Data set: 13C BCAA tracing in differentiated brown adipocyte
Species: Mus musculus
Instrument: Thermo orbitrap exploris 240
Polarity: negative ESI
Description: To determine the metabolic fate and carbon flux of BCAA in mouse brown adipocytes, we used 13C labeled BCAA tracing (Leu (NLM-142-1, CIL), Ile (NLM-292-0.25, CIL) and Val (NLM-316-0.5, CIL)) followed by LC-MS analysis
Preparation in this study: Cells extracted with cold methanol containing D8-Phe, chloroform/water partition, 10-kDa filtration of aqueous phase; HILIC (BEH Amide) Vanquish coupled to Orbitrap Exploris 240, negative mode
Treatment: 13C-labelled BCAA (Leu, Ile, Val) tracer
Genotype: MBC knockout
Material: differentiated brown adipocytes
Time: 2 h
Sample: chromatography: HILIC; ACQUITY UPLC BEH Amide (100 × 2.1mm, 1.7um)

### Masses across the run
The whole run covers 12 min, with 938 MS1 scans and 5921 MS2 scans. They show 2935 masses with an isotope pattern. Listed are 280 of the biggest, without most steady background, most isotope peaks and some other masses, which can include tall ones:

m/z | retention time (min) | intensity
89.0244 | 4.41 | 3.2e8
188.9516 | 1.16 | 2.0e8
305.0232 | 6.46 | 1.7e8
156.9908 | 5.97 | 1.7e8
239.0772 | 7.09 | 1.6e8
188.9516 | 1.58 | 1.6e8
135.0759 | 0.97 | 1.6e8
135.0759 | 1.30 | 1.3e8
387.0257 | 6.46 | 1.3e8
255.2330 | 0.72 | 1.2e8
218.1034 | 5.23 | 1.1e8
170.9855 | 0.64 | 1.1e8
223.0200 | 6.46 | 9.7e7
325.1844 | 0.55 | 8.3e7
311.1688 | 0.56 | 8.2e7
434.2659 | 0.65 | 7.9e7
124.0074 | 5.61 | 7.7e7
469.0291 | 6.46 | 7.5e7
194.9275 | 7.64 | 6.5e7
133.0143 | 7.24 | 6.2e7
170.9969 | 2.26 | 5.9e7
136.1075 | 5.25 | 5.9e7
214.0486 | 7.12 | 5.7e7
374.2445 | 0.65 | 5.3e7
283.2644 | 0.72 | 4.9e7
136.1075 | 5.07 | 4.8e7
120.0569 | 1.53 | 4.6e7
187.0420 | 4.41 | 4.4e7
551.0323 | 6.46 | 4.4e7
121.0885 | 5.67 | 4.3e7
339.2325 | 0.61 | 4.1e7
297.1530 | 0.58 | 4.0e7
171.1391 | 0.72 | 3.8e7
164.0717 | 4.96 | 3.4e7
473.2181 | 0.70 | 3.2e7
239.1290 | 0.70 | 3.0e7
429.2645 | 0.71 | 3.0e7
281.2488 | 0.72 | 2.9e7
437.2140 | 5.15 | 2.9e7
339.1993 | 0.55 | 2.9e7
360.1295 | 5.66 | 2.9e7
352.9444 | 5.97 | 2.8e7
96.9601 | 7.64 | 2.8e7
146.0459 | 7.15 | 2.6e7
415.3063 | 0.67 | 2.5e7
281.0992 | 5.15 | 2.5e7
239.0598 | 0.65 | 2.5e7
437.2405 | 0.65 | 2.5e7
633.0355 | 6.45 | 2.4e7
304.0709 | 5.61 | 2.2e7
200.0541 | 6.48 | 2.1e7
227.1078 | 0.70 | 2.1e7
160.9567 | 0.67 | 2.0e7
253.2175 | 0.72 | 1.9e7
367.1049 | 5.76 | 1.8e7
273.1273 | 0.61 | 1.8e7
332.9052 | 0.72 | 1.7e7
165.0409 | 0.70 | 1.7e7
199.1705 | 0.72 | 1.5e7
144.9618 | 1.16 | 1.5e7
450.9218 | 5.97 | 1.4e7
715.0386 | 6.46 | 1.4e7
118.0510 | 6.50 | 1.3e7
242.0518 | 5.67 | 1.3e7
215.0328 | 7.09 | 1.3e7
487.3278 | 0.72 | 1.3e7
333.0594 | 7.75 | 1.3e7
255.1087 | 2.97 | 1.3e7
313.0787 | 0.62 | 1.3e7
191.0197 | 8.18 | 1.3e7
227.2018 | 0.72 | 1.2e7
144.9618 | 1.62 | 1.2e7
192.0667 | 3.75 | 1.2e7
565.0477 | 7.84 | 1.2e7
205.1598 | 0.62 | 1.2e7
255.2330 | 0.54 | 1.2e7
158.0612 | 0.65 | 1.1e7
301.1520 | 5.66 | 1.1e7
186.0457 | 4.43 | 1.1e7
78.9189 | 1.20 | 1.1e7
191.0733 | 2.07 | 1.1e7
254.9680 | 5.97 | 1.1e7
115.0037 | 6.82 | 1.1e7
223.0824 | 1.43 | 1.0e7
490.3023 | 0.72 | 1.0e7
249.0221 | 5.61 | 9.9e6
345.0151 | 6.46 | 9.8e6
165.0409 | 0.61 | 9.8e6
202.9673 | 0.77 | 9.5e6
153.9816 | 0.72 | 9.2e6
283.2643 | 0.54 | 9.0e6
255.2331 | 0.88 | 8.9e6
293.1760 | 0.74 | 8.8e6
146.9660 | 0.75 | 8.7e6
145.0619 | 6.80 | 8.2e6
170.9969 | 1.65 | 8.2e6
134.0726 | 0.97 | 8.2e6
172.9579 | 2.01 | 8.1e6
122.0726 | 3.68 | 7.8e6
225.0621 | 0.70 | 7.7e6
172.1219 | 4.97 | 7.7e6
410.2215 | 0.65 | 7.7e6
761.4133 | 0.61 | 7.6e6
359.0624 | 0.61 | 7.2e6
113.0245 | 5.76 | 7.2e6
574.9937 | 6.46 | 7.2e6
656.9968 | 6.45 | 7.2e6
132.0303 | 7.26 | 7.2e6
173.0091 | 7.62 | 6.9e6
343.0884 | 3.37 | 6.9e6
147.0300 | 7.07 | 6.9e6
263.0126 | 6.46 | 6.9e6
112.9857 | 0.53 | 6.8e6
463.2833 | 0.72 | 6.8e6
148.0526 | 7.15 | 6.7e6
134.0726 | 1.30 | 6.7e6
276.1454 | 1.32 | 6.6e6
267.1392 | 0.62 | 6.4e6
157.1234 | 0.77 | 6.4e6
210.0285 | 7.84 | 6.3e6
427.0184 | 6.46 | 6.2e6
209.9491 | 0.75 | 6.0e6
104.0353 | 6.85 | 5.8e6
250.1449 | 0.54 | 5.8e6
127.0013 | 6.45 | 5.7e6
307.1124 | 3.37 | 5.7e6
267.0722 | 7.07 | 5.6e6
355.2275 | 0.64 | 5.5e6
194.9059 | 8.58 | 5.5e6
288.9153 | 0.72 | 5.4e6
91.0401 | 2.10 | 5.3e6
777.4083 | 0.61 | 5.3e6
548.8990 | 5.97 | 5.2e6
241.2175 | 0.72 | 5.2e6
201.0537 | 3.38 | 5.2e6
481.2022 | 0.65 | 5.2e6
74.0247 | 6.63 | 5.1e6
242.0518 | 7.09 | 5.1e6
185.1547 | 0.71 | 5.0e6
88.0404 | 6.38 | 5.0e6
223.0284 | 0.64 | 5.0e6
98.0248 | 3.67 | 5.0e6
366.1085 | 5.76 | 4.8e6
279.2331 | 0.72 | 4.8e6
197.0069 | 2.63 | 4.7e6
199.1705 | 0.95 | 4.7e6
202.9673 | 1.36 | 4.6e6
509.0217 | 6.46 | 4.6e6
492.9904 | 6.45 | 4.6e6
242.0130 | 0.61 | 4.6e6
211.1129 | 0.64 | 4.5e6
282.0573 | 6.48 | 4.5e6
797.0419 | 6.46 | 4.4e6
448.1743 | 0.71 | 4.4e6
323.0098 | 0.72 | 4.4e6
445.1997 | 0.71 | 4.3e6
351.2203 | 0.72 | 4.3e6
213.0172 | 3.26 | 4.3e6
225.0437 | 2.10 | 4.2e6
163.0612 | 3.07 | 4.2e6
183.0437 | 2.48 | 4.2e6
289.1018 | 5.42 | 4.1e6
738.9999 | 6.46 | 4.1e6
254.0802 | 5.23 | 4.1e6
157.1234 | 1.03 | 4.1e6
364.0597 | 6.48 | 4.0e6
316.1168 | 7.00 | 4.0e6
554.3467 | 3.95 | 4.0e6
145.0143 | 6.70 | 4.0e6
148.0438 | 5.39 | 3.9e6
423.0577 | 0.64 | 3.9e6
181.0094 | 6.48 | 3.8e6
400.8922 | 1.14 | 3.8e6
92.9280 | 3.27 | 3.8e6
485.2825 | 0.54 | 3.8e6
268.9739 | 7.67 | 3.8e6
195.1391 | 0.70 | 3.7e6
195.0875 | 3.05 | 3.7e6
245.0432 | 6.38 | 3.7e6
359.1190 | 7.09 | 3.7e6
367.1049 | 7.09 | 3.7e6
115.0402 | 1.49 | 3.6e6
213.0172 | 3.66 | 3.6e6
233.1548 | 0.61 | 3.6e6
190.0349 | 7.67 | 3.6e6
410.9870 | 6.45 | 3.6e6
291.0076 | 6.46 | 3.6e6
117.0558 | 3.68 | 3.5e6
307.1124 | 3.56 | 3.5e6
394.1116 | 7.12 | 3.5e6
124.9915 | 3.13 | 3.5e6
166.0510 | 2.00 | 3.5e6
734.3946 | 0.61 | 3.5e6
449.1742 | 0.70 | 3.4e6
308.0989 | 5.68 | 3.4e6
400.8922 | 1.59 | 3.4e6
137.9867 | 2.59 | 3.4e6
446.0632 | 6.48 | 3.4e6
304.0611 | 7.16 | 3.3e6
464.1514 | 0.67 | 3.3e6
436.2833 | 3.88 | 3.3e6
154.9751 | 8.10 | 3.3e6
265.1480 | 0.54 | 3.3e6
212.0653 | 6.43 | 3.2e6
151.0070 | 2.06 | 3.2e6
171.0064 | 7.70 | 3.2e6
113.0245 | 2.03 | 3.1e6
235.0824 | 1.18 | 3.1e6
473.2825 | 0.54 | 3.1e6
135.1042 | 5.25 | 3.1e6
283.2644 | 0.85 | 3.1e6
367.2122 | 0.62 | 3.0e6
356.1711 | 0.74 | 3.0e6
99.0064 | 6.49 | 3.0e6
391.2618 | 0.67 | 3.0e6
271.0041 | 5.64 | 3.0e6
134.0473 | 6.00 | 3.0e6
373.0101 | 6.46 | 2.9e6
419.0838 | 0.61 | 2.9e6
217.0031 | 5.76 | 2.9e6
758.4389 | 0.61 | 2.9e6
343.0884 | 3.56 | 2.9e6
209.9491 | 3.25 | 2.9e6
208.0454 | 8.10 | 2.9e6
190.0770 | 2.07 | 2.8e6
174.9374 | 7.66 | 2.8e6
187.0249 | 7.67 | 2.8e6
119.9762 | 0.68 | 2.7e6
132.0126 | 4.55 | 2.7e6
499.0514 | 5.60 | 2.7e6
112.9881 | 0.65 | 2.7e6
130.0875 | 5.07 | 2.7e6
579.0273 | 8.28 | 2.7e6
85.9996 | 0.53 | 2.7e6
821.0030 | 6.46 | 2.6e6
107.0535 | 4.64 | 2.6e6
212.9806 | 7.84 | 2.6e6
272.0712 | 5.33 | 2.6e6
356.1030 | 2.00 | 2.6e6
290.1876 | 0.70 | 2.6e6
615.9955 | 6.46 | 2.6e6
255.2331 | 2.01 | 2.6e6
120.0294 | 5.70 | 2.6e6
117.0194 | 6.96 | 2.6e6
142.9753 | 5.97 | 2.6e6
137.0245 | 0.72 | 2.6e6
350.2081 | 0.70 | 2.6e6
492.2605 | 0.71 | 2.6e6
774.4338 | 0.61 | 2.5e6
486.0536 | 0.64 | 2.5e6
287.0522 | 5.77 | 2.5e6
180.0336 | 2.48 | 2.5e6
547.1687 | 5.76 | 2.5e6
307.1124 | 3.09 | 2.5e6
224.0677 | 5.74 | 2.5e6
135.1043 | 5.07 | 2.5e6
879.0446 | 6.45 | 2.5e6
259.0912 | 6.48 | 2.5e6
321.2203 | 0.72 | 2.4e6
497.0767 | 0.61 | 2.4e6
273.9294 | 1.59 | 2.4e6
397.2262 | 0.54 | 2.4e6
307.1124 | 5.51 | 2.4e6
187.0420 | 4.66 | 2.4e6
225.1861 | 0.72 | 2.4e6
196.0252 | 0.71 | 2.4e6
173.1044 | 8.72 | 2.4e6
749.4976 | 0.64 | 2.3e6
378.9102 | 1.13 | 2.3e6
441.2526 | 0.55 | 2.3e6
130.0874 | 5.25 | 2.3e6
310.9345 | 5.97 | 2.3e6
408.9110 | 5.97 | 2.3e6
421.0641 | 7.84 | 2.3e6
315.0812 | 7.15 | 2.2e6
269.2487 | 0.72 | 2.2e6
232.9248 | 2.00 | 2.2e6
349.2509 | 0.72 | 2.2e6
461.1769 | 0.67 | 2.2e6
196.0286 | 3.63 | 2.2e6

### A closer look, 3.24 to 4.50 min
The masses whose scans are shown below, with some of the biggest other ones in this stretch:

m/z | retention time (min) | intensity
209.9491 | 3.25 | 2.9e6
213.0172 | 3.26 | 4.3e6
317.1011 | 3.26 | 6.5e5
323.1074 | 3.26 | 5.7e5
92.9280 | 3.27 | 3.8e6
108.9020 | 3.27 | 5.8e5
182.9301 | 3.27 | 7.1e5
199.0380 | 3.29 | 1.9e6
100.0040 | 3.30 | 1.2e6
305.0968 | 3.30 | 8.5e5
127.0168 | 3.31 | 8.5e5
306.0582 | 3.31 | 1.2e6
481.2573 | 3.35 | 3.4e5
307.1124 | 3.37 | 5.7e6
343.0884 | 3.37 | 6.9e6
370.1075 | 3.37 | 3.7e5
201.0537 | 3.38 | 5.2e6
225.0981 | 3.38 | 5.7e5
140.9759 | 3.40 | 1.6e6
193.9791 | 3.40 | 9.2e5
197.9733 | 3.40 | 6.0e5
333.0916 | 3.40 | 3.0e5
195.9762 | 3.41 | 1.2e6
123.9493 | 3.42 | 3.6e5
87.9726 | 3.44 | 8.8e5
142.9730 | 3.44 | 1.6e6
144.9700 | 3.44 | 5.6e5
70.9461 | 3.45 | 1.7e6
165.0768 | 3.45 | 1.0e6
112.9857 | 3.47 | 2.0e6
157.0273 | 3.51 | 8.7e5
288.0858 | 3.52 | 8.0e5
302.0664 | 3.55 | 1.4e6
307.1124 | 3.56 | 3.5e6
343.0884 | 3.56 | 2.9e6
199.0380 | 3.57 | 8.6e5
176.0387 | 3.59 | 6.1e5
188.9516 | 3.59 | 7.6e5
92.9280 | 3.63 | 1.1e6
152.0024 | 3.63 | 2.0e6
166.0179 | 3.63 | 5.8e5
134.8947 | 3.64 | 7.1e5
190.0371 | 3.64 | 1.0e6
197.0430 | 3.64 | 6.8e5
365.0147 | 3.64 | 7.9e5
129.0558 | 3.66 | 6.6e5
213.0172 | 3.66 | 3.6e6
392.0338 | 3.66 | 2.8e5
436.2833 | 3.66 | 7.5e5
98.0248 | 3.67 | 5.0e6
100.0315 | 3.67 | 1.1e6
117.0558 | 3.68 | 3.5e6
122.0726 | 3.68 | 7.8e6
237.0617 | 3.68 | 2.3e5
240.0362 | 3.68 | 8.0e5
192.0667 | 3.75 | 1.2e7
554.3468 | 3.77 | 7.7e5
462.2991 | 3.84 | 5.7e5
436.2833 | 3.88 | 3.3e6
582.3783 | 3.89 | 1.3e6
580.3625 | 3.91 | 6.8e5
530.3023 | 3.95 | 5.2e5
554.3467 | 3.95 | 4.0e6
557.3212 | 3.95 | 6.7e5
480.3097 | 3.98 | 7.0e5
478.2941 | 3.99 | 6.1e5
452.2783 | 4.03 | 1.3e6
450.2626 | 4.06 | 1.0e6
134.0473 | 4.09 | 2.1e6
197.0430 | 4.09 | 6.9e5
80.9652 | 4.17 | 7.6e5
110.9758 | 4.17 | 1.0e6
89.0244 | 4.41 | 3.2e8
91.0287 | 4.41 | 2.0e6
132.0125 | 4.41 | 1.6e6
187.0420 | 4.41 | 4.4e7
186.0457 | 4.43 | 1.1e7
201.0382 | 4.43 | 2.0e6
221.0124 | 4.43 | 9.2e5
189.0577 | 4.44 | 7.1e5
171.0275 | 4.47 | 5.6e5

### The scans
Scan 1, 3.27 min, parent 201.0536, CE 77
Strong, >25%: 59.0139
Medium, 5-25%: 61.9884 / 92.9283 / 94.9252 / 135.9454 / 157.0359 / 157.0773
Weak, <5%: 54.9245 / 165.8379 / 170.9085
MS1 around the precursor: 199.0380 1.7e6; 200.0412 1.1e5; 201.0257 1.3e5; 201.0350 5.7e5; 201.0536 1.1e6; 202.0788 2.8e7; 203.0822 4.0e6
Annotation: Tentative composition C6H14ClO5-. This ion alone may not settle the call. Confidence 0.60.
Fragment ions:
  m/z 59.0139 C2H3O2-

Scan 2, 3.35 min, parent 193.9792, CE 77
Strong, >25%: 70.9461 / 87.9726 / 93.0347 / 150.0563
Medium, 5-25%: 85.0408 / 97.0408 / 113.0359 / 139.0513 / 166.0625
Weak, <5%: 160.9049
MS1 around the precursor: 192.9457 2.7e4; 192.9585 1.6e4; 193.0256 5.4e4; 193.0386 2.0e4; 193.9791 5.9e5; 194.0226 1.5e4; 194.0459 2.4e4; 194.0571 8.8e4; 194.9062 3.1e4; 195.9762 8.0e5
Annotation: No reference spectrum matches. No confident formula.

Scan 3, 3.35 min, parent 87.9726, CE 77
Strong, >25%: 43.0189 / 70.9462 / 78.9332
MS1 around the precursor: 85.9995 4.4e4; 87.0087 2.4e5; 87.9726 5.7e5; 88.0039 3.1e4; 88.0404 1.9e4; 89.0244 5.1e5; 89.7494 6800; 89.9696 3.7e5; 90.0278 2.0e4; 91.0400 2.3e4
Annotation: Reads as inorganic or metal-containing ion. This scan alone may not settle the call. Confidence 0.78.

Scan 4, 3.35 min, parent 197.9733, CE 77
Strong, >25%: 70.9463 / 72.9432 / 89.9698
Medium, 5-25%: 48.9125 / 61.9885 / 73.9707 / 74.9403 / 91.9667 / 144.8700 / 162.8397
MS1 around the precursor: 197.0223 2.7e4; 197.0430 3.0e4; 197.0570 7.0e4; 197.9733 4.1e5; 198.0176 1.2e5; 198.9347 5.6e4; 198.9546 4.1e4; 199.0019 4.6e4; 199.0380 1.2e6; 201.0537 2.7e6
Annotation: Reads as inorganic or metal-containing ion. Confidence 0.80.

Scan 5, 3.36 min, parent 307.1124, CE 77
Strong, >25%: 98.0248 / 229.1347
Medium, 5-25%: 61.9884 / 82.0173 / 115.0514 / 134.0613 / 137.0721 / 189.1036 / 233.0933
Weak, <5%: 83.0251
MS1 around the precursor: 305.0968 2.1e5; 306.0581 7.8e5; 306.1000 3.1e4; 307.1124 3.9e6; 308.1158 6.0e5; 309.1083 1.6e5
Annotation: The ion is C15H19N2O3S-. Confidence 0.93. Likely class: Carboxylic acids and derivatives.
Fragment ions:
  m/z 83.0251 C3H3N2O-
  m/z 98.0248 C4H4NO2-
  m/z 115.0514 C4H7N2O2-
  m/z 134.0613 C8H8NO-
  m/z 137.0721 C7H9N2O-
  m/z 189.1036 C11H13N2O-
  m/z 229.1347 C14H17N2O-
  m/z 233.0933 C12H13N2O3-

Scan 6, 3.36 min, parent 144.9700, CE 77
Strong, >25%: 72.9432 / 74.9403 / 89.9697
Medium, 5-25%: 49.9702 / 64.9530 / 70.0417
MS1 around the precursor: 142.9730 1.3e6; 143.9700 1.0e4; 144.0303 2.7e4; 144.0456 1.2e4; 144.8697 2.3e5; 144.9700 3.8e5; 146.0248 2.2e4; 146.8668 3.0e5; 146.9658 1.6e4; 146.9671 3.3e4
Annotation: Reads as inorganic or metal-containing ion. Confidence 0.80.

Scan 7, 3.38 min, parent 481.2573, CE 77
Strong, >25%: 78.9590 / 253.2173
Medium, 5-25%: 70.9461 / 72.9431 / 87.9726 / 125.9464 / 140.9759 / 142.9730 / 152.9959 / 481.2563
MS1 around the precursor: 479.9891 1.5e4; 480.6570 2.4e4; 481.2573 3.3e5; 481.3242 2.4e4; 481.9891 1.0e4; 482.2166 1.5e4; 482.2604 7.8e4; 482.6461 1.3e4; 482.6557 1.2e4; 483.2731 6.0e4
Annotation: lysophosphatidylglycerol; LPG 16:1; C22H43O9P; [M-H]-.
Fragment ions:
  m/z 78.9590 O3P-
  m/z 152.9959 C3H6O5P-
  m/z 253.2173 C16H29O2-
  m/z 481.2563 C22H42O9P- (precursor)

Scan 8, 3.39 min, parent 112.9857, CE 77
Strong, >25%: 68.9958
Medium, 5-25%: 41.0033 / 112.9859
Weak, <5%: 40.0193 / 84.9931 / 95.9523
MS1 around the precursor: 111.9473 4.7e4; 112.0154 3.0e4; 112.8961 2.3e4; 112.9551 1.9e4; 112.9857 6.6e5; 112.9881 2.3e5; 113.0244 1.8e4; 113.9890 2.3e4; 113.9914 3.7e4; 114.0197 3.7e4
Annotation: [M-H]- of C2HF3O2, probably Trifluoroacetic acid, O=C(O)C(F)(F)F. Confidence 0.77. Likely class: Carboxylic acids and derivatives. This scan alone may not settle the call.
Fragment ions:
  m/z 68.9958 CF3-
  m/z 112.9859 C2F3O2- (precursor)
Candidates for C2HF3O2 [M-H]-, with the chance of each:
  Trifluoroacetic acid, O=C(O)C(F)(F)F: 77%
  none of these: 23%

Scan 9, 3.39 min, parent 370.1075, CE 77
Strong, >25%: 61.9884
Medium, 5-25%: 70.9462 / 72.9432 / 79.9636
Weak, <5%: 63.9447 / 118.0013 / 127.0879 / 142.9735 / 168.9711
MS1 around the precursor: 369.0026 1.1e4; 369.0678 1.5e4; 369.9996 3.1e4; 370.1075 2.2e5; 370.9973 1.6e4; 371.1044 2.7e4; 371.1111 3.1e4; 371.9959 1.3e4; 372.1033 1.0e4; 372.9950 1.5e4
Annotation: Comes out with scan 5, and together they fit one molecule, C15H20N2O3S, as [M-H]- there and [M+NO3]- here. That would make the ion C15H20N3O6S-.
Fragment ions:
  m/z 127.0879 C6H11N2O-

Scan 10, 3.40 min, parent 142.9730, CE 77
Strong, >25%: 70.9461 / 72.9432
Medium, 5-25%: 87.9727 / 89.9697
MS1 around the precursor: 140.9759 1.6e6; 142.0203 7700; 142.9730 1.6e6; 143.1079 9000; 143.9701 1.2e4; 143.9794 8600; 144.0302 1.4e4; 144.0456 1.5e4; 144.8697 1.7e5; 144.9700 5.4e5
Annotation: Reads as inorganic or metal-containing ion. Confidence 0.80.

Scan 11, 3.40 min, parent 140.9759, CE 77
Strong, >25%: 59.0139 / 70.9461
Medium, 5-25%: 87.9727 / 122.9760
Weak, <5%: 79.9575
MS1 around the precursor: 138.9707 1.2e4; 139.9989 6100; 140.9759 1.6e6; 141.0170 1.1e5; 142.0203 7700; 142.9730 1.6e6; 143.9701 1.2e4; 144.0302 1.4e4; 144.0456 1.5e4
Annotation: Reads as inorganic or metal-containing ion. Confidence 0.80.

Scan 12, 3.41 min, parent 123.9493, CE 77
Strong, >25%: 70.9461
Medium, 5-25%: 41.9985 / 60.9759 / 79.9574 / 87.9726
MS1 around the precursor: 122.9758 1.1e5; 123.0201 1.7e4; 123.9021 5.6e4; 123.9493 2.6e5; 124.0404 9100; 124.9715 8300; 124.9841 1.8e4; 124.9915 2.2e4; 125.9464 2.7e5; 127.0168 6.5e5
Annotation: Reads as inorganic or metal-containing ion. Confidence 0.80.

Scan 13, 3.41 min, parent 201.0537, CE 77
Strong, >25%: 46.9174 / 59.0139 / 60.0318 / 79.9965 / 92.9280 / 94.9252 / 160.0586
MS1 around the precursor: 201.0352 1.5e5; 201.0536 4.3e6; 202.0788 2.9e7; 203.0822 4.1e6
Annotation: Tentative composition C6H14ClO5-. This ion alone may not settle the call. Much of the strong signal is not assigned to this ion.

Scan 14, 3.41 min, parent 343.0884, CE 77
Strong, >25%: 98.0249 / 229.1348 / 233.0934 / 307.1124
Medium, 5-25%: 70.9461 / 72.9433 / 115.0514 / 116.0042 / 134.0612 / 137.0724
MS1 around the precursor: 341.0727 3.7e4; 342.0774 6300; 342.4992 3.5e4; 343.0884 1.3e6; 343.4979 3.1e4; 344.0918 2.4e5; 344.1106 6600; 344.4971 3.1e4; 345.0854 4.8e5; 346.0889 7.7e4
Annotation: Elutes with scan 5, and the two masses fit one molecule, C15H20N2O3S, as [M-H]- there and [M+Cl]- here. [M+Cl]- of C15H20N2O3S, probably benzylpenilloic acid, CC1(C)SC(CNC(=O)Cc2ccccc2)NC1C(=O)O. This ion alone may not settle the call. Confidence 0.72.
Fragment ions:
  m/z 98.0249 C4H4NO2-
  m/z 115.0514 C4H7N2O2-
  m/z 134.0612 C8H8NO- (*NC(=O)Cc1ccccc1)
  m/z 137.0724 C7H9N2O-
  m/z 229.1348 C14H17N2O-
  m/z 233.0934 C12H13N2O3-
  m/z 307.1124 C15H19N2O3S-

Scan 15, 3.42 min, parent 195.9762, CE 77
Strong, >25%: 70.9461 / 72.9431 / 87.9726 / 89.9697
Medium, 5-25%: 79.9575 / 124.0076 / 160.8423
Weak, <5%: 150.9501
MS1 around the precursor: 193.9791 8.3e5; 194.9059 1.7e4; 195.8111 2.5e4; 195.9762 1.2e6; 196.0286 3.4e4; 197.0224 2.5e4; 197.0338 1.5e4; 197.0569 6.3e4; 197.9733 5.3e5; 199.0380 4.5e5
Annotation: Reads as inorganic or metal-containing ion. Confidence 0.80.

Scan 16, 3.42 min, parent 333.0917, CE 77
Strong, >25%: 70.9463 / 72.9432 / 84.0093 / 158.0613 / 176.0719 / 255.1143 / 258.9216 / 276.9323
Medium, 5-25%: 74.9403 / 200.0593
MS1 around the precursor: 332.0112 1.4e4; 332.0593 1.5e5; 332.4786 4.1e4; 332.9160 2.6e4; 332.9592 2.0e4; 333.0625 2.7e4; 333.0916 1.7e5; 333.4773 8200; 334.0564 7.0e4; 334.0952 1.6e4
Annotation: The ion is C16H17N2O4S-. This scan alone may not settle the call. Confidence 0.98.
Fragment ions:
  m/z 84.0093 C3H2NO2-
  m/z 158.0613 C10H8NO-
  m/z 176.0719 C10H10NO2-
  m/z 200.0593 C11H8N2O2-•
  m/z 255.1143 C15H15N2O2-

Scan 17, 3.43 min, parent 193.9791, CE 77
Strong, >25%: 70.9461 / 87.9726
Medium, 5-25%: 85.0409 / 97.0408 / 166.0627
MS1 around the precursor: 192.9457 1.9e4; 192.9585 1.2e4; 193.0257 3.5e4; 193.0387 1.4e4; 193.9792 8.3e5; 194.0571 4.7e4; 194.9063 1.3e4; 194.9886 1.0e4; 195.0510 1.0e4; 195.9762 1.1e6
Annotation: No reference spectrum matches. No confident formula.

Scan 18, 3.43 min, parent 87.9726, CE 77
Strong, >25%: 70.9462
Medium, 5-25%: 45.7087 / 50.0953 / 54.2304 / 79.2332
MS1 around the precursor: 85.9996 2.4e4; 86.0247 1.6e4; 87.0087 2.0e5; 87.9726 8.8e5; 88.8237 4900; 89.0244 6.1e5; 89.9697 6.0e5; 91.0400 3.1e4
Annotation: Reads as inorganic or metal-containing ion. This scan alone may not settle the call. Confidence 0.78.

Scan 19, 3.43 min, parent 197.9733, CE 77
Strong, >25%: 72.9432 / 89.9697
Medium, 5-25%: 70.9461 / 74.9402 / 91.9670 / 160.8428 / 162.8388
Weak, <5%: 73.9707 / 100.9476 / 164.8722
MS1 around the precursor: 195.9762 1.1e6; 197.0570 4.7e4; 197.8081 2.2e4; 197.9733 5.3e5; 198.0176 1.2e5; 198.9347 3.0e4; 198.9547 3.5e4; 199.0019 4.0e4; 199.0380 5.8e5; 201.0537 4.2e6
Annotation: Reads as inorganic or metal-containing ion. Confidence 0.80.

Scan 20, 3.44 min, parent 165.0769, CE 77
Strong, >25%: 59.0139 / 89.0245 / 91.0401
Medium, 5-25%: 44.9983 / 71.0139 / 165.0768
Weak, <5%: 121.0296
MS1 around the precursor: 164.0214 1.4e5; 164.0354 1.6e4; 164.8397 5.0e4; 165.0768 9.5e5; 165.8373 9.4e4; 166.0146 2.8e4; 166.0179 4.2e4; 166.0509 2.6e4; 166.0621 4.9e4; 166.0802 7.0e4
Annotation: The ion is C6H13O5-. Confidence 1.00.
Fragment ions:
  m/z 44.9983 CHO2-
  m/z 59.0139 C2H3O2-
  m/z 71.0139 C3H3O2-
  m/z 89.0245 C3H5O3-
  m/z 91.0401 C3H7O3-
  m/z 165.0768 C6H13O5- (precursor)

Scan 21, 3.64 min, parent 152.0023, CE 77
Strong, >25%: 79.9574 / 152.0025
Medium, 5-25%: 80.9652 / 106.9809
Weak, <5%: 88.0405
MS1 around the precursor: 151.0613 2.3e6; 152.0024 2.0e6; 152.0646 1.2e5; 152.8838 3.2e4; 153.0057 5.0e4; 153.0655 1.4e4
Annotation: The ion is C3H6NO4S-. Confidence 1.00. Likely class: Organic sulfonic acids and derivatives.
Fragment ions:
  m/z 80.9652 HO3S-
  m/z 88.0405 C3H6NO2-
  m/z 106.9809 C2H3O3S-
  m/z 152.0025 C3H6NO4S- (precursor)

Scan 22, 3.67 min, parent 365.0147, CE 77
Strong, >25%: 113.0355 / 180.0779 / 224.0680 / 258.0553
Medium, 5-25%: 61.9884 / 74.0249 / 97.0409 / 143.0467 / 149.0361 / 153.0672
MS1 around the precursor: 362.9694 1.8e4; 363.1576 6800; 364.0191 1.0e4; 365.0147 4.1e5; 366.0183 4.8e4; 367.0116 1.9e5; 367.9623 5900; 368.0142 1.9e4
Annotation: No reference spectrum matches. No confident formula. Fragments with one fitting formula: 153.0672 C7H9N2O2-, 143.0467 C5H7N2O3-, 113.0355 C4H5N2O2-, 97.0409 C4H5N2O-, 74.0249 C2H4NO2-.

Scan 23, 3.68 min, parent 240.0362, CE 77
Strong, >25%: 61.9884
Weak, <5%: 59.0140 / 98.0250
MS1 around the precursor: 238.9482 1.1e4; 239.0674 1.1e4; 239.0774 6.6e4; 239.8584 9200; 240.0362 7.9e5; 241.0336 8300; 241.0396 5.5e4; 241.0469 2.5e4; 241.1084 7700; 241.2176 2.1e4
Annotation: Tentative composition C6H10NO9-. Confidence 0.66.
Fragment ions:
  m/z 59.0140 C2H3O2-

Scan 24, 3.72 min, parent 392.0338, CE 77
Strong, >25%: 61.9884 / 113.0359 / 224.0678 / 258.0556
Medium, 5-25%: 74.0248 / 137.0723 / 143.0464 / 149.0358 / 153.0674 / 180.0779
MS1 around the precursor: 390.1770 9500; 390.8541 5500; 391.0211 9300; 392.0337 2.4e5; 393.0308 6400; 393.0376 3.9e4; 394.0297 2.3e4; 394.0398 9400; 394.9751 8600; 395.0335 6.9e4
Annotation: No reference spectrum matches. Tentative formulas, best first: C11H14N5O7S2- 0.88. Assuming C11H14N5O7S2-: assigned ions: 258.0556 C9H12N3O4S-, 224.0678 C9H10N3O4-, 180.0779 C8H10N3O2-, 153.0674 C7H9N2O2-, 149.0358 C7H5N2O2-, 143.0464 C5H7N2O3-, 137.0723 C7H9N2O-, 113.0359 C4H5N2O2-, 74.0248 C2H4NO2-.

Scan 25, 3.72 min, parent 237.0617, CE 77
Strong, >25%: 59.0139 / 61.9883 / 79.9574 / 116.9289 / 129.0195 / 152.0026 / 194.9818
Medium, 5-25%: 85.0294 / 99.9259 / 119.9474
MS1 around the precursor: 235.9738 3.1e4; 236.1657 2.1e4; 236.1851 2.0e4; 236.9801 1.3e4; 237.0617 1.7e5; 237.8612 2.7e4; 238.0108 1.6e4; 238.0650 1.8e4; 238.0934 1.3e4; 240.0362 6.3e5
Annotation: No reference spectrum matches. No confident formula. Fragments with one fitting formula: 129.0195 C5H5O4-, 85.0294 C4H5O2-, 59.0139 C2H3O2-.

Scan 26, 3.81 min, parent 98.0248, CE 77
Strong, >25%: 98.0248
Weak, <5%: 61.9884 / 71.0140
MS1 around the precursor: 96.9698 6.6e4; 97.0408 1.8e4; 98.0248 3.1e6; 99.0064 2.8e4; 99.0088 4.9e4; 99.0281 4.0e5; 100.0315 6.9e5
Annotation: The ion is C4H4NO2-.

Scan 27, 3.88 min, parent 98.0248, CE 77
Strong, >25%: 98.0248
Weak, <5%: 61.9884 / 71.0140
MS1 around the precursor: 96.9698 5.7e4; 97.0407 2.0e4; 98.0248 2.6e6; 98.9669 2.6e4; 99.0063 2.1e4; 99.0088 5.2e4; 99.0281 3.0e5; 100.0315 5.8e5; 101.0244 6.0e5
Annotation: The ion is C4H4NO2-.

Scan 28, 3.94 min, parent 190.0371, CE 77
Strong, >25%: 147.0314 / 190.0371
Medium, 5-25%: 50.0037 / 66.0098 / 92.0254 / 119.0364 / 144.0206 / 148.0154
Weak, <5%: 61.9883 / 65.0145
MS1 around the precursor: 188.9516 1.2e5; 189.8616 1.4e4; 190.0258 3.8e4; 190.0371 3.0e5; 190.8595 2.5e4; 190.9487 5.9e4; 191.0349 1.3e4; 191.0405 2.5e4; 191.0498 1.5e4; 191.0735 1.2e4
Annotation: C7H4N5O2-; most likely C7H5N5O2 as [M-H]-. No structure assigned. Confidence 0.98. Likely class: Pteridines and derivatives.
Fragment ions:
  m/z 50.0037 C3N-
  m/z 65.0145 C3HN2-
  m/z 92.0254 C4H2N3-
  m/z 119.0364 C5H3N4-
  m/z 190.0371 C7H4N5O2- (precursor)
Candidates for C7H5N5O2 [M-H]-, with the chance of each:
  2-amino-4-oxo-1H-pteridine-6-carbaldehyde, Nc1nc(=O)c2nc(C=O)cnc2[nH]1: 35%
  7-amino-8H-pyrazino[2,3-e][1,3]diazepine-5,9-dione, Nc1nc(=O)c2nccnc2c(=O)[nH]1: 9%
  ADG, NC(=O)C1=C2C(=O)N=C(N)N=C2N=C1: 4%
  2-amino-7-methylpteridine-4,6-dione, CC1=NC2=NC(N)=NC(=O)C2=NC1=O: 4%
  none of these: 48%

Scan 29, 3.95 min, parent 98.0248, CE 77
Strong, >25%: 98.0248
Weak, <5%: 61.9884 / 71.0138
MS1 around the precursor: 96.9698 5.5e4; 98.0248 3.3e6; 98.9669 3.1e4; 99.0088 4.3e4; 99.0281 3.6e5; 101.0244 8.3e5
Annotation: The ion is C4H4NO2-.

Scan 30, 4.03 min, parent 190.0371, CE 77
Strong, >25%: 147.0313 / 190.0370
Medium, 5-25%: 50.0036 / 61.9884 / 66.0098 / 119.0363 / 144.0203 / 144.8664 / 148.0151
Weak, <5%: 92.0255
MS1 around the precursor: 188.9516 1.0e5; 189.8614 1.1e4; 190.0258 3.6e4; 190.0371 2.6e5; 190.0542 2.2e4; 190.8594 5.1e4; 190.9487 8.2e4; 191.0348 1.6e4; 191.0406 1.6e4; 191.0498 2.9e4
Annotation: C7H4N5O2-; most likely C7H5N5O2 as [M-H]-. No structure assigned. Confidence 0.98.
Fragment ions:
  m/z 50.0036 C3N-
  m/z 92.0255 C4H2N3-
  m/z 119.0363 C5H3N4-
  m/z 190.0370 C7H4N5O2- (precursor)
Candidates for C7H5N5O2 [M-H]-, with the chance of each:
  2-amino-4-oxo-1H-pteridine-6-carbaldehyde, Nc1nc(=O)c2nc(C=O)cnc2[nH]1: 35%
  7-amino-8H-pyrazino[2,3-e][1,3]diazepine-5,9-dione, Nc1nc(=O)c2nccnc2c(=O)[nH]1: 9%
  ADG, NC(=O)C1=C2C(=O)N=C(N)N=C2N=C1: 4%
  2-amino-7-methylpteridine-4,6-dione, CC1=NC2=NC(N)=NC(=O)C2=NC1=O: 4%
  none of these: 48%

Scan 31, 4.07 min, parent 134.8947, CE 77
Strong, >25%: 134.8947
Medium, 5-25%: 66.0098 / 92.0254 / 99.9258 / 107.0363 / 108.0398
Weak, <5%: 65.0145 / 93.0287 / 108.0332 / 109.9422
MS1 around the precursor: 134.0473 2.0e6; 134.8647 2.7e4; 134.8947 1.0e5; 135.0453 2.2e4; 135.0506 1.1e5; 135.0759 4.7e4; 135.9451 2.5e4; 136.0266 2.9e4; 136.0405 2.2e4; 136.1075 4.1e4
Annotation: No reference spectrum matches. No confident formula. The spectrum may be mixed.

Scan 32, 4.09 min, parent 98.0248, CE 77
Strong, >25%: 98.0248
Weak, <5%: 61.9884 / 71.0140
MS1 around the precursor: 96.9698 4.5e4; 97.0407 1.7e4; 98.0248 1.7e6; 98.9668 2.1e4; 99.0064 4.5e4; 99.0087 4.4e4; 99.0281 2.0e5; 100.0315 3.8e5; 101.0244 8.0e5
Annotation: The ion is C4H4NO2-.

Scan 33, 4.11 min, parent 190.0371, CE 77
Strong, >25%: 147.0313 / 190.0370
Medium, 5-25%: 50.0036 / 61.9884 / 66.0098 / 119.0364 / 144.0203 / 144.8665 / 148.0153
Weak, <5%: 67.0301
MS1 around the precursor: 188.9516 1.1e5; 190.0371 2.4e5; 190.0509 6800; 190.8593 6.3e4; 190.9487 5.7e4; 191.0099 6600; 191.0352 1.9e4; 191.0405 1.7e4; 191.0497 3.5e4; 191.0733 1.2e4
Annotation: The ion is C7H4N5O2-. Confidence 1.00. Likely class: Pteridines and derivatives.
Fragment ions:
  m/z 50.0036 C3N-
  m/z 119.0364 C5H3N4-
  m/z 190.0370 C7H4N5O2- (precursor)

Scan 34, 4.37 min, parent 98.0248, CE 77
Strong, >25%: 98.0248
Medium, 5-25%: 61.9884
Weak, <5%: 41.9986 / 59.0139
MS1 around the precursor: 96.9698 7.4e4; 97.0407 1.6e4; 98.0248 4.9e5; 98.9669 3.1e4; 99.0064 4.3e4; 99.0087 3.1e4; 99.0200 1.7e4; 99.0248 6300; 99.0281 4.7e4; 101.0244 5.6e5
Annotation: The ion is C4H4NO2-.

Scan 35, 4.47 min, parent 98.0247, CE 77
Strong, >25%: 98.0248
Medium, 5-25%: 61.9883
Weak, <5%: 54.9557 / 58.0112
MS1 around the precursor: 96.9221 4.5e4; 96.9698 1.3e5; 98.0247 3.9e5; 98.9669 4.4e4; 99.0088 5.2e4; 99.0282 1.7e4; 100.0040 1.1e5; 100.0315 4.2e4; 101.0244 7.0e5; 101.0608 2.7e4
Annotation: The ion is C4H4NO2-.

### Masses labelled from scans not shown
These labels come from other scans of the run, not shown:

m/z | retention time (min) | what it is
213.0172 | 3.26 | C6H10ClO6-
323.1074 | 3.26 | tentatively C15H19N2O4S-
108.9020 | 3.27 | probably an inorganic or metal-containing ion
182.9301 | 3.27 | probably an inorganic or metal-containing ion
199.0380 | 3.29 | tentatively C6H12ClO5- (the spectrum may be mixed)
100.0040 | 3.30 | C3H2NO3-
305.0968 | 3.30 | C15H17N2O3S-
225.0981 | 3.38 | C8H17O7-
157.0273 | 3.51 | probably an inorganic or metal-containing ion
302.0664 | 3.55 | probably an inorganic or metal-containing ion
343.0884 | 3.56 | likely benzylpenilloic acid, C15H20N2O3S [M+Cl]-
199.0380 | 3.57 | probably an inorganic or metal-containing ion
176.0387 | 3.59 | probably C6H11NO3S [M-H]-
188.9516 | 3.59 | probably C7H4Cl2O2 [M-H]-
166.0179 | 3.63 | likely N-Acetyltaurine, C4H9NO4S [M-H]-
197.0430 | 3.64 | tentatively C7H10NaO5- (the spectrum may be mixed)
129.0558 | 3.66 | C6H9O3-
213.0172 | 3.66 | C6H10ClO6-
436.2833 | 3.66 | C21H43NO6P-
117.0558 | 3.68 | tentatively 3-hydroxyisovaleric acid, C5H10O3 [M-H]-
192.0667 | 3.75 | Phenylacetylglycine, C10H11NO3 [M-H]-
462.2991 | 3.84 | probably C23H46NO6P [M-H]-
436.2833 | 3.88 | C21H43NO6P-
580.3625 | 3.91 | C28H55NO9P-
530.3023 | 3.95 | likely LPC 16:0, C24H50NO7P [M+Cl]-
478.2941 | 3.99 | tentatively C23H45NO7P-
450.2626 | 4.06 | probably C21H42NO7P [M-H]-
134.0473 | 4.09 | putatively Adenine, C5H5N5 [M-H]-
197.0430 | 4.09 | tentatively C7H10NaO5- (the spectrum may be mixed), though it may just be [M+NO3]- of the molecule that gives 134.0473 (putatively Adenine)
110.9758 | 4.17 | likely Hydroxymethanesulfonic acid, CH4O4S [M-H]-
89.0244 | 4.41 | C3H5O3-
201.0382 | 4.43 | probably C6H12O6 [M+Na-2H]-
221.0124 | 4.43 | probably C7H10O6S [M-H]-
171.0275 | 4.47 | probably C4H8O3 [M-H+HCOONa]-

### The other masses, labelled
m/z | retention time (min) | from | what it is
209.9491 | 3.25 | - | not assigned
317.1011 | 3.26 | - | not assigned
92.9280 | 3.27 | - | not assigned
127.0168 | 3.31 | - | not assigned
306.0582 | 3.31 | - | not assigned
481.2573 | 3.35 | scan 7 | LPG 16:1, C22H43O9P [M-H]-
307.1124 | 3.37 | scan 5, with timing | probably [M-H]- of the molecule that gives 343.0884 (likely benzylpenilloic acid)
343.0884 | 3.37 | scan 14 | likely benzylpenilloic acid, C15H20N2O3S [M+Cl]-
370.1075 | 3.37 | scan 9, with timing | probably [M+NO3]- of the molecule that gives 343.0884 (likely benzylpenilloic acid)
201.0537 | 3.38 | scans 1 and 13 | tentatively C6H14ClO5-
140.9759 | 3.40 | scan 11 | probably an inorganic or metal-containing ion
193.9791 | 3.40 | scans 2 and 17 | not assigned
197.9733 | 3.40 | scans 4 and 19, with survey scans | probably an isotope peak of 195.9762
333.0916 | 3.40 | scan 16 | probably C16H17N2O4S-
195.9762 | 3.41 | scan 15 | probably an inorganic or metal-containing ion
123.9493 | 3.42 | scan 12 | probably an inorganic or metal-containing ion
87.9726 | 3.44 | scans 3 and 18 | probably an inorganic or metal-containing ion
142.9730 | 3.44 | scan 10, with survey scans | probably an isotope peak of 140.9759
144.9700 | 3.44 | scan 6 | probably an inorganic or metal-containing ion
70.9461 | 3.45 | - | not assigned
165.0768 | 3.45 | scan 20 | C6H13O5-
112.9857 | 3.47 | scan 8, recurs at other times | likely Trifluoroacetic acid, C2HF3O2 [M-H]-, usually a lab contaminant (perhaps background, or a peak's tail)
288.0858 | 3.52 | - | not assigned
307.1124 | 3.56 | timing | probably [M-H]- of the molecule that gives 343.0884 (likely benzylpenilloic acid)
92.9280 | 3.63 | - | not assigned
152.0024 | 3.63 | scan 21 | C3H6NO4S-
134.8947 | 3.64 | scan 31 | not assigned
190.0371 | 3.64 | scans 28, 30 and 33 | probably C7H5N5O2 [M-H]-
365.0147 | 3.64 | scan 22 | not assigned
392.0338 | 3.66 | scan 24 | not assigned
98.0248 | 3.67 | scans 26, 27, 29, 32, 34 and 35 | probably C4H4NO2-
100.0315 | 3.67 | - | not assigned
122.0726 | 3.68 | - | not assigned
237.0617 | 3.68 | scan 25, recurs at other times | not assigned (perhaps background, or a peak's tail)
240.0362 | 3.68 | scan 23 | tentatively C6H10NO9-
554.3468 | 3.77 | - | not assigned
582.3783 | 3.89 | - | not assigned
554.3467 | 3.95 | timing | probably [M+CH3COO]- of the molecule that gives 530.3023 (likely LPC 16:0)
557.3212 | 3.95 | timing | probably [M+NO3]- of the molecule that gives 530.3023 (likely LPC 16:0)
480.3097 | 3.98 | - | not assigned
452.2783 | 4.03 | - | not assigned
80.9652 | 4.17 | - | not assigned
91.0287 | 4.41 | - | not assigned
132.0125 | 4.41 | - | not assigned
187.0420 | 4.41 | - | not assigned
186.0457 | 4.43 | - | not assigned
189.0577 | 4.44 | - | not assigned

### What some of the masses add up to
- At 3.37 min, 3 masses probably come from one molecule, likely benzylpenilloic acid (C15H20N2O3S): 343.0884 [M+Cl]-, 307.1124 [M-H]- and 370.1075 [M+NO3]-.
- At 3.56 min, 2 masses probably come from one molecule, likely benzylpenilloic acid (C15H20N2O3S): 343.0884 [M+Cl]- and 307.1124 [M-H]-.
- At 3.95 min, 3 masses probably come from one molecule, likely LPC 16:0 (C24H50NO7P): 530.3023 [M+Cl]-, 554.3467 [M+CH3COO]- and 557.3212 [M+NO3]-.